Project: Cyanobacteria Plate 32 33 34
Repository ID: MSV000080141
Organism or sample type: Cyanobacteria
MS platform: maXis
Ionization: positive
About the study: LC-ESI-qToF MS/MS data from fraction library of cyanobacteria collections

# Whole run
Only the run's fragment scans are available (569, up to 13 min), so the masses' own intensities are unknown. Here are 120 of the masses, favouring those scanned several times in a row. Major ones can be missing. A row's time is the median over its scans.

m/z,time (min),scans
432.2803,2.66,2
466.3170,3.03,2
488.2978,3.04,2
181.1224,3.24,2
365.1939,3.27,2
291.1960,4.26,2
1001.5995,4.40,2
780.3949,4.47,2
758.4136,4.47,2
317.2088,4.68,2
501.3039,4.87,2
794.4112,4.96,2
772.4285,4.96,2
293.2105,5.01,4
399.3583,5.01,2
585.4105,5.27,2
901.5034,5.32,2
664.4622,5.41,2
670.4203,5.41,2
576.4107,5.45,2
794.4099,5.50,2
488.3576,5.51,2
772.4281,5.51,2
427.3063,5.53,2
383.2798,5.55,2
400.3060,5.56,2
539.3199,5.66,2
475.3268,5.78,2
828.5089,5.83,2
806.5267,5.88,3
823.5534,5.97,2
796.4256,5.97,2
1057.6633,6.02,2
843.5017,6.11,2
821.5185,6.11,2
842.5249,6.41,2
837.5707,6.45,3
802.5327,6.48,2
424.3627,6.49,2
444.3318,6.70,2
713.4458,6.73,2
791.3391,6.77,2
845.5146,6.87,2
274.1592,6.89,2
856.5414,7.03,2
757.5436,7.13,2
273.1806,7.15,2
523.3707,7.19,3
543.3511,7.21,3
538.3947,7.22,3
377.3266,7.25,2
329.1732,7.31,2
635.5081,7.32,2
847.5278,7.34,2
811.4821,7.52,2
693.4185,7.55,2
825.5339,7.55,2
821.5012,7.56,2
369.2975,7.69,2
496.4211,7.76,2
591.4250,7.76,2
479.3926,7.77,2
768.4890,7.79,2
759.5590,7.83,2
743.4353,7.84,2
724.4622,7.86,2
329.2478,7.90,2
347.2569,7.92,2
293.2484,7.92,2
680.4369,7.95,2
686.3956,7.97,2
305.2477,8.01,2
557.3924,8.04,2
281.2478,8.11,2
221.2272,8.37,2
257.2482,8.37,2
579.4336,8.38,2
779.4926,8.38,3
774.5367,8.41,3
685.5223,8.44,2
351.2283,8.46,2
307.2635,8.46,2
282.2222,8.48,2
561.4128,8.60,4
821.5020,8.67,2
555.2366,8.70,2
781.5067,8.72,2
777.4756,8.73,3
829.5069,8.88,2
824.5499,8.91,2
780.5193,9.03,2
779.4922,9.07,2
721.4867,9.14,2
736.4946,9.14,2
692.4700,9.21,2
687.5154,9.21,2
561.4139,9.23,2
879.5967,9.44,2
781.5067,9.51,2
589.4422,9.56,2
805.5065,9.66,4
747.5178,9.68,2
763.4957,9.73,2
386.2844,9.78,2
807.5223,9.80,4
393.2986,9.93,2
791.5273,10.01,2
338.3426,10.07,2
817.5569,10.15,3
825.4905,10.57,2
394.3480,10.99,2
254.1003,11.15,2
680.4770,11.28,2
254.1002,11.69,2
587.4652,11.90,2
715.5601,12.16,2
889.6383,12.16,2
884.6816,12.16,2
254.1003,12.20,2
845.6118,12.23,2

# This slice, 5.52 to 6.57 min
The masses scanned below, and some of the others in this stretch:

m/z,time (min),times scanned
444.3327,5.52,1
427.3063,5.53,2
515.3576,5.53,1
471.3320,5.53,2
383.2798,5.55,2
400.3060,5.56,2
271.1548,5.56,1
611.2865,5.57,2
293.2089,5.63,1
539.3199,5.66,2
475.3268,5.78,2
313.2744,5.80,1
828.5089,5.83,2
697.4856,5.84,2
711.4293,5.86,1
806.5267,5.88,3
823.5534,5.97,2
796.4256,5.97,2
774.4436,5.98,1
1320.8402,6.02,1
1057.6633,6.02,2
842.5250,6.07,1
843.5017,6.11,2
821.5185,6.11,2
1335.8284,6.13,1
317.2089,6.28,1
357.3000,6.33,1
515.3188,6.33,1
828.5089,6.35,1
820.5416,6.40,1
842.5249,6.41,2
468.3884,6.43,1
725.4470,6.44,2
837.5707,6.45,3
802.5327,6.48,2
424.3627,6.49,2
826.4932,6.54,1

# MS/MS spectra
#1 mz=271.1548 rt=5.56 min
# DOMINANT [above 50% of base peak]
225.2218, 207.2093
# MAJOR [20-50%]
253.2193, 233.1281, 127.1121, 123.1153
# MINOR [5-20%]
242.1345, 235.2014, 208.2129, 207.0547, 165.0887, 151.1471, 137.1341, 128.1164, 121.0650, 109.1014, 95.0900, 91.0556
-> Neutral losses: C6H10O5 to 109.1014. By mass alone: 127.1121 C8H15O+, 109.1014 C8H13+.

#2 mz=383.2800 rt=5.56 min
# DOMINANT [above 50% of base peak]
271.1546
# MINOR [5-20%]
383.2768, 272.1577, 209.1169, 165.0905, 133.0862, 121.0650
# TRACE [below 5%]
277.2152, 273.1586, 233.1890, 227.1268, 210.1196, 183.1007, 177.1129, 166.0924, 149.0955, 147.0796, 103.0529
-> [M+H]+ of C22H38O5; best candidate, uncertain: Triton X-45(n=4), CC(C)(C)CC(C)(C)c1ccc(OCCOCCOCCOCCO)cc1. Likely class: Benzene and substituted derivatives.
Chance of each structure for C22H38O5 [M+H]+: Triton X-45(n=4), CC(C)(C)CC(C)(C)c1ccc(OCCOCCOCCOCCO)cc1 0.70; CCCCCC(C)(C)c1ccc(OCCOCCOCCOCCO)cc1 0.04; other 0.26
Fragment ions: 121.0650: C8H9O+; 165.0905: C10H13O2+; 209.1169: C12H17O3+; 271.1546: C14H23O5+; 383.2768: precursor

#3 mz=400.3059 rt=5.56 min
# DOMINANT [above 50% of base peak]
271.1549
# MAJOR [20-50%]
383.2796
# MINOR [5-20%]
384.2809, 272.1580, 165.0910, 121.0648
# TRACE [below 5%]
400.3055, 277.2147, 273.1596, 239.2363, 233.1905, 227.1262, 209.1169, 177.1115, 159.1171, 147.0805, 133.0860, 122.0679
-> Elutes with scan 2, and the two masses fit one molecule, C22H38O5, as [M+H]+ there and [M+NH4]+ here. [M+NH4]+ of C22H38O5; best candidate, uncertain: Triton X-45(n=4), CC(C)(C)CC(C)(C)c1ccc(OCCOCCOCCOCCO)cc1. Likely class: Benzene and substituted derivatives.
Chance of each structure for C22H38O5 [M+NH4]+: Triton X-45(n=4), CC(C)(C)CC(C)(C)c1ccc(OCCOCCOCCOCCO)cc1 0.68; CCCCCC(C)(C)c1ccc(OCCOCCOCCOCCO)cc1 0.03; other 0.29
Fragment ions: 121.0648: C8H9O+; 165.0910: C10H13O2+; 271.1549: C14H23O5+; 383.2796: C22H39O5+; 400.3055: precursor

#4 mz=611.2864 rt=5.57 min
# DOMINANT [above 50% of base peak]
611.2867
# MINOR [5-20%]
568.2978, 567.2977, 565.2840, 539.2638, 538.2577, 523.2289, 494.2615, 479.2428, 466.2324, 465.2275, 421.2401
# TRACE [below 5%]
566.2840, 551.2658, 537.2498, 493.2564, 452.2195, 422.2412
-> C35H39N4O6+; most likely C35H38N4O6 as [M+H]+. No structure assigned. Likely class: Tetrapyrroles and derivatives.
Fragment ions: 421.2401: C28H29N4+; 537.2498: C32H33N4O4+; 538.2577: C34H36NO5+; 551.2658: C33H35N4O4+; 565.2840: C34H37N4O4+; 567.2977: C34H39N4O4+; 611.2867: precursor

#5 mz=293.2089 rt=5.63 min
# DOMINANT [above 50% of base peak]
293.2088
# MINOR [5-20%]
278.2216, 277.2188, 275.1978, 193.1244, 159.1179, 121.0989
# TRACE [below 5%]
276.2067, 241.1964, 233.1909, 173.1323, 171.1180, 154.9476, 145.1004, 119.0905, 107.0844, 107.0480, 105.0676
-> C16H30NaO3+; most likely C16H30O3 as [M+Na]+. No structure assigned. This ion alone may not settle the call.
Fragment ions: 107.0480: C7H7O+; 107.0844: C8H11+; 145.1004: C11H13+; 173.1323: C13H17+; 233.1909: C16H25O+; 275.1978: C16H28NaO2+; 293.2088: precursor

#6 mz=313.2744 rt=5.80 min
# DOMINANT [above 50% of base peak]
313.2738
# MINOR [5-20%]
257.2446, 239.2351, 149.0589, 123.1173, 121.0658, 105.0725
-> Ion formula C19H37O3+; adduct and structure open. A better scan would help confirm this.

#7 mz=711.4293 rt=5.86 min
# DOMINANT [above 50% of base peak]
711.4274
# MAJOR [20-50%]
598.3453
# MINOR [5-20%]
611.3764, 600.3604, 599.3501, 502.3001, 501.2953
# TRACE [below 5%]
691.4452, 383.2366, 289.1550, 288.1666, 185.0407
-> C37H60N4NaO8+; most likely C37H60N4O8 as [M+Na]+. No structure assigned. Likely class: Peptidomimetics. A better scan would help confirm this.
Chance of each structure for C37H60N4O8 [M+Na]+: Veraguamide C, C#CCCCC1OC(=O)C(C(C)C)N(C)C(=O)C2CCCN2C(=O)C(C(C)CC)OC(=O)C(C(C)C)N(C)C(=O)C(C(C)C)NC(=O)C1C 0.31; other 0.69
Fragment ions: 288.1666: C14H23N3NaO2+; 711.4274: precursor

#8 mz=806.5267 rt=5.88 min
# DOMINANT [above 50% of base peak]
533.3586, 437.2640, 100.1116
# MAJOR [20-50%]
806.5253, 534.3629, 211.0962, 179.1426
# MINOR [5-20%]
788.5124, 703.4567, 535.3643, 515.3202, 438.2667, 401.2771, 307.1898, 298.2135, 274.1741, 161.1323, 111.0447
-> Neutral losses: H2O to 788.5124. By mass alone: 161.1323 C12H17+, 111.0447 C6H7O2+, 100.1116 C6H14N+.

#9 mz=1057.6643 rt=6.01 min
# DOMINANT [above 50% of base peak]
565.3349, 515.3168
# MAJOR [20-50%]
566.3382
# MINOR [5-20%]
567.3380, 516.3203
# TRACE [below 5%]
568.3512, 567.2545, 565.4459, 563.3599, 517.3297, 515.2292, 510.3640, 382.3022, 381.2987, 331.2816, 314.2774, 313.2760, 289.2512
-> Best ion formula, uncertain: C53H89N10O12+. This ion alone may not settle the call. Some main peaks are unassigned, so the spectrum may be mixed.

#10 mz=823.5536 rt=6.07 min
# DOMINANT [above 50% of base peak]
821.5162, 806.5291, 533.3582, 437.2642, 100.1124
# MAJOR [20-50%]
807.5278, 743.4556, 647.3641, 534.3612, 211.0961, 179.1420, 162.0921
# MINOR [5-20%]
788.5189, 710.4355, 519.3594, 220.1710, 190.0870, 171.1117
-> Neutral losses: NH3 to 806.5291, H2O + NH3 to 788.5189. By mass alone: 100.1124 C6H14N+.

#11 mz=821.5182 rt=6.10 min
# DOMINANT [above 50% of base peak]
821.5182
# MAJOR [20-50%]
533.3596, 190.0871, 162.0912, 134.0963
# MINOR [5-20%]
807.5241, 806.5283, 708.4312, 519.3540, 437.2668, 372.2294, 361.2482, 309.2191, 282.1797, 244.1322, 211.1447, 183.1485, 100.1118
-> By mass alone: 134.0963 C9H12N+, 100.1118 C6H14N+.

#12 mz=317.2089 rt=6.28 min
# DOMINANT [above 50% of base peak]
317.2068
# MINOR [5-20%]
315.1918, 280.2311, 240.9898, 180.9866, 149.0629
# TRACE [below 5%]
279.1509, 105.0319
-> Best ion formula, uncertain: C18H30NaO3+. A better scan would help confirm this.

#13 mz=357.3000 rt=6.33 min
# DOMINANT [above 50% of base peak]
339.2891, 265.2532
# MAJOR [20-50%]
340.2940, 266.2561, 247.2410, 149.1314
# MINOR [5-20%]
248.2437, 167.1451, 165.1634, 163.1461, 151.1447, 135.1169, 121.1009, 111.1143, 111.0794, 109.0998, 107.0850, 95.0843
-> Tentative: MG 18:1 (C21H40O4, [M+H]+).
Fragment ions: 107.0850: C8H11+; 111.0794: C7H11O+; 121.1009: C9H13+; 135.1169: C10H15+; 149.1314: C11H17+; 165.1634: C12H21+; 247.2410: C18H31+; 265.2532: C18H33O+; 339.2891: C21H39O3+

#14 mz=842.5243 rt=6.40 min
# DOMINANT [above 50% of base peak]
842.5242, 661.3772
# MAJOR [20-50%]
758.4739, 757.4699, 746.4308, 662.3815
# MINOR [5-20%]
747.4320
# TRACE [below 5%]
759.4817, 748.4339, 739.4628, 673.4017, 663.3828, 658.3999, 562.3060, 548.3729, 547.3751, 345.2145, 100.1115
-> C43H73N5NaO10+; most likely C43H73N5O10 as [M+Na]+. No structure assigned. Likely class: Peptidomimetics.
Chance of each structure for C43H73N5O10 [M+Na]+: CCC=C(C)C1OC(=O)C(C)N(C)C(=O)C(C(C)C)NC(=O)CN(C)C(=O)C(CC(C)C)N(C)C(=O)C(C(C)C)NC(=O)C(C(C)C)OC(=O)C(C)=CCC(O)C1C 0.43; Aurilide C, CCC=C(C)C1OC(=O)C(C)N(C)C(=O)C(C(C)C)N=C(O)CN(C)C(=O)C(C(C)CC)N(C)C(=O)C(C(C)C)N=C(O)C(C(C)C)OC(=O)C(C)=CCC(O)C1C 0.24; other 0.33
Fragment ions: 100.1115: C6H14N+; 759.4817: C42H67N2O10+; 842.5242: precursor

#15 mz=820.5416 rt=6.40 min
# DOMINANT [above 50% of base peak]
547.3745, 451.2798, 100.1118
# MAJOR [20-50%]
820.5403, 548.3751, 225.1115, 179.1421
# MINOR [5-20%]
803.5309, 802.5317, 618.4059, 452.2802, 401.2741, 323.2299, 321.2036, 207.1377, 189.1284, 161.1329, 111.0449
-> Appears at about the same time as scan 14, and the two masses fit one molecule, C43H73N5O10, as [M+Na]+ there and [M+H]+ here. So this ion is probably C43H74N5O10+.
Fragment ions: 100.1118: C6H14N+; 111.0449: C6H7O2+; 161.1329: C12H17+; 179.1421: C12H19O+; 189.1284: C13H17O+; 207.1377: C13H19O2+; 225.1115: C12H17O4+; 323.2299: C13H31N4O5+; 401.2741: C19H37N4O5+; 451.2798: C24H39N2O6+; 547.3745: C31H51N2O6+; 618.4059: C29H56N5O9+; 802.5317: C43H72N5O9+; 820.5403: precursor

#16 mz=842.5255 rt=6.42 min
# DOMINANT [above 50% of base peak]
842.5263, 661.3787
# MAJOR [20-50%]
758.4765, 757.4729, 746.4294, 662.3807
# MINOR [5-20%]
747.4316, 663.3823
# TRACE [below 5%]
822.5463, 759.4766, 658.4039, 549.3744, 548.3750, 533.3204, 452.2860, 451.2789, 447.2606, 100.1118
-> C43H73N5NaO10+; most likely C43H73N5O10 as [M+Na]+. No structure assigned.
Chance of each structure for C43H73N5O10 [M+Na]+: CCC=C(C)C1OC(=O)C(C)N(C)C(=O)C(C(C)C)NC(=O)CN(C)C(=O)C(CC(C)C)N(C)C(=O)C(C(C)C)NC(=O)C(C(C)C)OC(=O)C(C)=CCC(O)C1C 0.43; Aurilide C, CCC=C(C)C1OC(=O)C(C)N(C)C(=O)C(C(C)C)N=C(O)CN(C)C(=O)C(C(C)CC)N(C)C(=O)C(C(C)C)N=C(O)C(C(C)C)OC(=O)C(C)=CCC(O)C1C 0.24; other 0.33
Fragment ions: 100.1118: C6H14N+; 758.4765: C41H69NNaO10+; 842.5263: precursor

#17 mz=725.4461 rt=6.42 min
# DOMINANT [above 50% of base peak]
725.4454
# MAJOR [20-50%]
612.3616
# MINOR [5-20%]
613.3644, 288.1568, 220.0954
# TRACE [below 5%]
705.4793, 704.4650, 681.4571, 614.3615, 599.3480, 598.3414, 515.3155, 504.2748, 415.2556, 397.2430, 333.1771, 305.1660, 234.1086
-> C38H62N4NaO8+; most likely C38H62N4O8 as [M+Na]+. No structure assigned. Likely class: Peptidomimetics.
Chance of each structure for C38H62N4O8 [M+Na]+: C#CCCCC1OC(=O)C(C(C)C)N(C)C(=O)C2CCCN2C(=O)C(C(C)CC)OC(=O)C(C(C)CC)N(C)C(=O)C(C(C)C)NC(=O)C1C (in silico) 0.07; C#CCCCCC1OC(=O)C(C(C)C)N(C)C(=O)C2CCCN2C(=O)C(C(C)CC)OC(=O)C(C(C)C)N(C)C(=O)C(C(C)C)NC(=O)C1C (in silico) 0.06; other 0.87
Fragment ions: 305.1660: C20H21N2O+; 504.2748: C29H39NNaO5+; 681.4571: C37H62N4NaO6+; 725.4454: precursor

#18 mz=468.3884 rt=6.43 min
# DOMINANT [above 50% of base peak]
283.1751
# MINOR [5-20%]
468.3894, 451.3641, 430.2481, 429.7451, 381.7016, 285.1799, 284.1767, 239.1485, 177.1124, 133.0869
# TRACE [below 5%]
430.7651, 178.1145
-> C24H54NO7+; most likely C24H50O7 as [M+NH4]+. No structure assigned. Likely class: Organooxygen compounds.
Chance of each structure for C24H50O7 [M+NH4]+: Hexaethylene glycol monododecyl ether, CCCCCCCCCCCCOCCOCCOCCOCCOCCOCCO 0.35; CCCCCCCCCCC(C)OCCOCCOCCOCCOCCOCCO (in silico) 0.08; other 0.57
Fragment ions: 239.1485: C10H23O6+; 283.1751: C12H27O7+; 451.3641: C24H51O7+; 468.3894: precursor

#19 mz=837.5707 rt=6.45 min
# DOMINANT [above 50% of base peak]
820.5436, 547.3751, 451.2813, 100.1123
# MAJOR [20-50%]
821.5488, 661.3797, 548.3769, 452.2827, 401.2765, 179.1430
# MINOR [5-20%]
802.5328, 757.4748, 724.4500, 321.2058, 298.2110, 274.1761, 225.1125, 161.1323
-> Comes out with scan 14, and together they fit one molecule, C43H73N5O10, as [M+Na]+ there and [M+NH4]+ here. From this scan alone: Neutral losses: NH3 to 820.5436, H2O + NH3 to 802.5328. By mass alone: 161.1323 C12H17+, 100.1123 C6H14N+.

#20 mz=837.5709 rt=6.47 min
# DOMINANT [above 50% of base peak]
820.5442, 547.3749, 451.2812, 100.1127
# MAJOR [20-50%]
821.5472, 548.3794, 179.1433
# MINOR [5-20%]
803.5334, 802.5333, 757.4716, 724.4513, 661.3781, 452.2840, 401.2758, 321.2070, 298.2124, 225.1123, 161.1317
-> Comes out with scan 14, and together they fit one molecule, C43H73N5O10, as [M+Na]+ there and [M+NH4]+ here. Without that clue: Neutral losses: NH3 to 820.5442, H2O + NH3 to 802.5333. By mass alone: 100.1127 C6H14N+.

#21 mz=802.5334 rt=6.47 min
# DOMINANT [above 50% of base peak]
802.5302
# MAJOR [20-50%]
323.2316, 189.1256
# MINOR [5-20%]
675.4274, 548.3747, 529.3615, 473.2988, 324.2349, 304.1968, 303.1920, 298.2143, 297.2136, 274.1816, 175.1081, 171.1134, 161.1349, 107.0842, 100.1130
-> Best ion formula, uncertain: C43H72N5O9+. This ion alone may not settle the call.
Fragment ions: 100.1130: C6H14N+; 171.1134: C8H15N2O2+; 175.1081: C7H15N2O3+; 189.1256: C11H15N3+•; 274.1816: C17H24NO2+; 297.2136: C11H29N4O5+; 303.1920: C14H27N2O5+; 304.1968: C12H26N5O4+; 323.2316: C18H31N2O3+; 548.3747: C35H50NO4+; 802.5302: precursor

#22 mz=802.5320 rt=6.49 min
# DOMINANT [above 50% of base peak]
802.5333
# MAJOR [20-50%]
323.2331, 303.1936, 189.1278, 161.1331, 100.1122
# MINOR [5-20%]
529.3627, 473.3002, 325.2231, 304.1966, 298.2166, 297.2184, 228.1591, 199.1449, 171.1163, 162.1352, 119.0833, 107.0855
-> Best ion formula, uncertain: C43H72N5O9+. This ion alone may not settle the call.
Fragment ions: 100.1122: C6H14N+; 107.0855: C8H11+; 161.1331: C12H17+; 171.1163: C13H15+; 189.1278: C13H17O+; 199.1449: C10H19N2O2+; 228.1591: C12H22NO3+; 297.2184: C16H29N2O3+; 298.2166: C20H28NO+; 323.2331: C18H31N2O3+; 473.3002: C27H41N2O5+; 802.5333: precursor

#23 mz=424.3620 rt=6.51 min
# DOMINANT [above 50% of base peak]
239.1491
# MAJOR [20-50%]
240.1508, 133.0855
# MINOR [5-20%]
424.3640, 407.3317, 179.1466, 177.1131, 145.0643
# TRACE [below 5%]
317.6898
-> Likely Laureth-5, CCCCCCCCCCCCOCCOCCOCCOCCOCCO or a close isomer (C22H46O6, [M+NH4]+). Likely class: Organooxygen compounds.
Chance of each structure for C22H46O6 [M+NH4]+: Laureth-5, CCCCCCCCCCCCOCCOCCOCCOCCOCCO 0.42; CCCCCCCCCCC(C)OCCOCCOCCOCCOCCO 0.17; CCCCCCCCCC(CC)OCCOCCOCCOCCOCCO 0.04; CCCCCCCC(CCCC)OCCOCCOCCOCCOCCO 0.03; other 0.34
Fragment ions: 239.1491: C10H23O6+; 424.3640: precursor

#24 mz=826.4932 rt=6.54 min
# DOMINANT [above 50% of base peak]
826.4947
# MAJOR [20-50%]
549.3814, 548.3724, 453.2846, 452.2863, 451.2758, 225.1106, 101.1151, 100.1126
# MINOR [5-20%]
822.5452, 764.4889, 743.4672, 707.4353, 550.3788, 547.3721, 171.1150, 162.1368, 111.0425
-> C42H69N5NaO10+; most likely C42H69N5O10 as [M+Na]+. No structure assigned. This ion alone may not settle the call.
Fragment ions: 100.1126: C6H14N+; 826.4947: precursor

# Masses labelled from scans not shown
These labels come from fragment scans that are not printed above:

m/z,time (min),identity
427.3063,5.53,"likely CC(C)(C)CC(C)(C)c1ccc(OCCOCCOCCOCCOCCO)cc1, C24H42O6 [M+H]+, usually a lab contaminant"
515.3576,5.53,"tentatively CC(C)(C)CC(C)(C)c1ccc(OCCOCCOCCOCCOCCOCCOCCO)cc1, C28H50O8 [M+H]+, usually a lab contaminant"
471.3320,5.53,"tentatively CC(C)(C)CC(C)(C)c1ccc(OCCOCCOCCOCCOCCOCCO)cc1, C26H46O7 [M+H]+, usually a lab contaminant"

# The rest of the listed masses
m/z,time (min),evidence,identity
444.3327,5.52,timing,"probably [M+NH4]+ of the molecule that gives 427.3063 (likely CC(C)(C)CC(C)(C)c1ccc(OCCOCCOCCOCCOCCO)cc1), usually a lab contaminant"
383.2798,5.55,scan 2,"tentatively Triton X-45(n=4), C22H38O5 [M+H]+, usually a lab contaminant"
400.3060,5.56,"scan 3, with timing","probably [M+NH4]+ of the molecule that gives 383.2798 (tentatively Triton X-45(n=4)), usually a lab contaminant"
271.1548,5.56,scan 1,not assigned
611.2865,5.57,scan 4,probably C35H38N4O6 [M+H]+
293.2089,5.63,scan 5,probably C16H30O3 [M+Na]+
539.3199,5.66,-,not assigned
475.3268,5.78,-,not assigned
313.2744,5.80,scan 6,probably C19H37O3+
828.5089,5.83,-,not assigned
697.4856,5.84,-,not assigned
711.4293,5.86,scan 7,probably C37H60N4O8 [M+Na]+
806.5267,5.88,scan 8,not assigned
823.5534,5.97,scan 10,not assigned
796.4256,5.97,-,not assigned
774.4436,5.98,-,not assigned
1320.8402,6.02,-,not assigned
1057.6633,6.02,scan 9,tentatively C53H89N10O12+ (the spectrum may be mixed)
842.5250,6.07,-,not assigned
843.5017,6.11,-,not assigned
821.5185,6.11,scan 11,not assigned
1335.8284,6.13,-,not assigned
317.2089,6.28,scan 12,tentatively C18H30NaO3+
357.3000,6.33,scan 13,"tentatively MG 18:1 or an isomer, C21H40O4 [M+H]+"
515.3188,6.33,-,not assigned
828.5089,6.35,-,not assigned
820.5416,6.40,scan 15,probably C43H73N5O10 [M+H]+
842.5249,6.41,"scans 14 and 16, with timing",probably [M+Na]+ of the molecule that gives 820.5416 (C43H73N5O10)
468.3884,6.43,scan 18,probably C24H50O7 [M+NH4]+
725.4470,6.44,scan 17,probably C38H62N4O8 [M+Na]+
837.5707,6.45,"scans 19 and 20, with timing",probably [M+NH4]+ of the molecule that gives 820.5416 (C43H73N5O10)
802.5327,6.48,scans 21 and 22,tentatively C43H72N5O9+
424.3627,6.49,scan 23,"likely Laureth-5 or an isomer, C22H46O6 [M+NH4]+, usually a lab contaminant"
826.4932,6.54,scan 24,probably C42H69N5O10 [M+Na]+

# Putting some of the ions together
- At 5.53 min, 2 masses probably come from one molecule, likely CC(C)(C)CC(C)(C)c1ccc(OCCOCCOCCOCCOCCO)cc1 (C24H42O6), usually a lab contaminant: 427.3063 [M+H]+ and 444.3327 [M+NH4]+.
- At 5.55 min, 2 masses probably come from one molecule, tentatively Triton X-45(n=4) (C22H38O5), usually a lab contaminant: 383.2798 [M+H]+ and 400.3060 [M+NH4]+.
- At 6.40 min, 3 masses probably come from one molecule, C43H73N5O10: 820.5416 [M+H]+, 842.5249 [M+Na]+ and 837.5707 [M+NH4]+.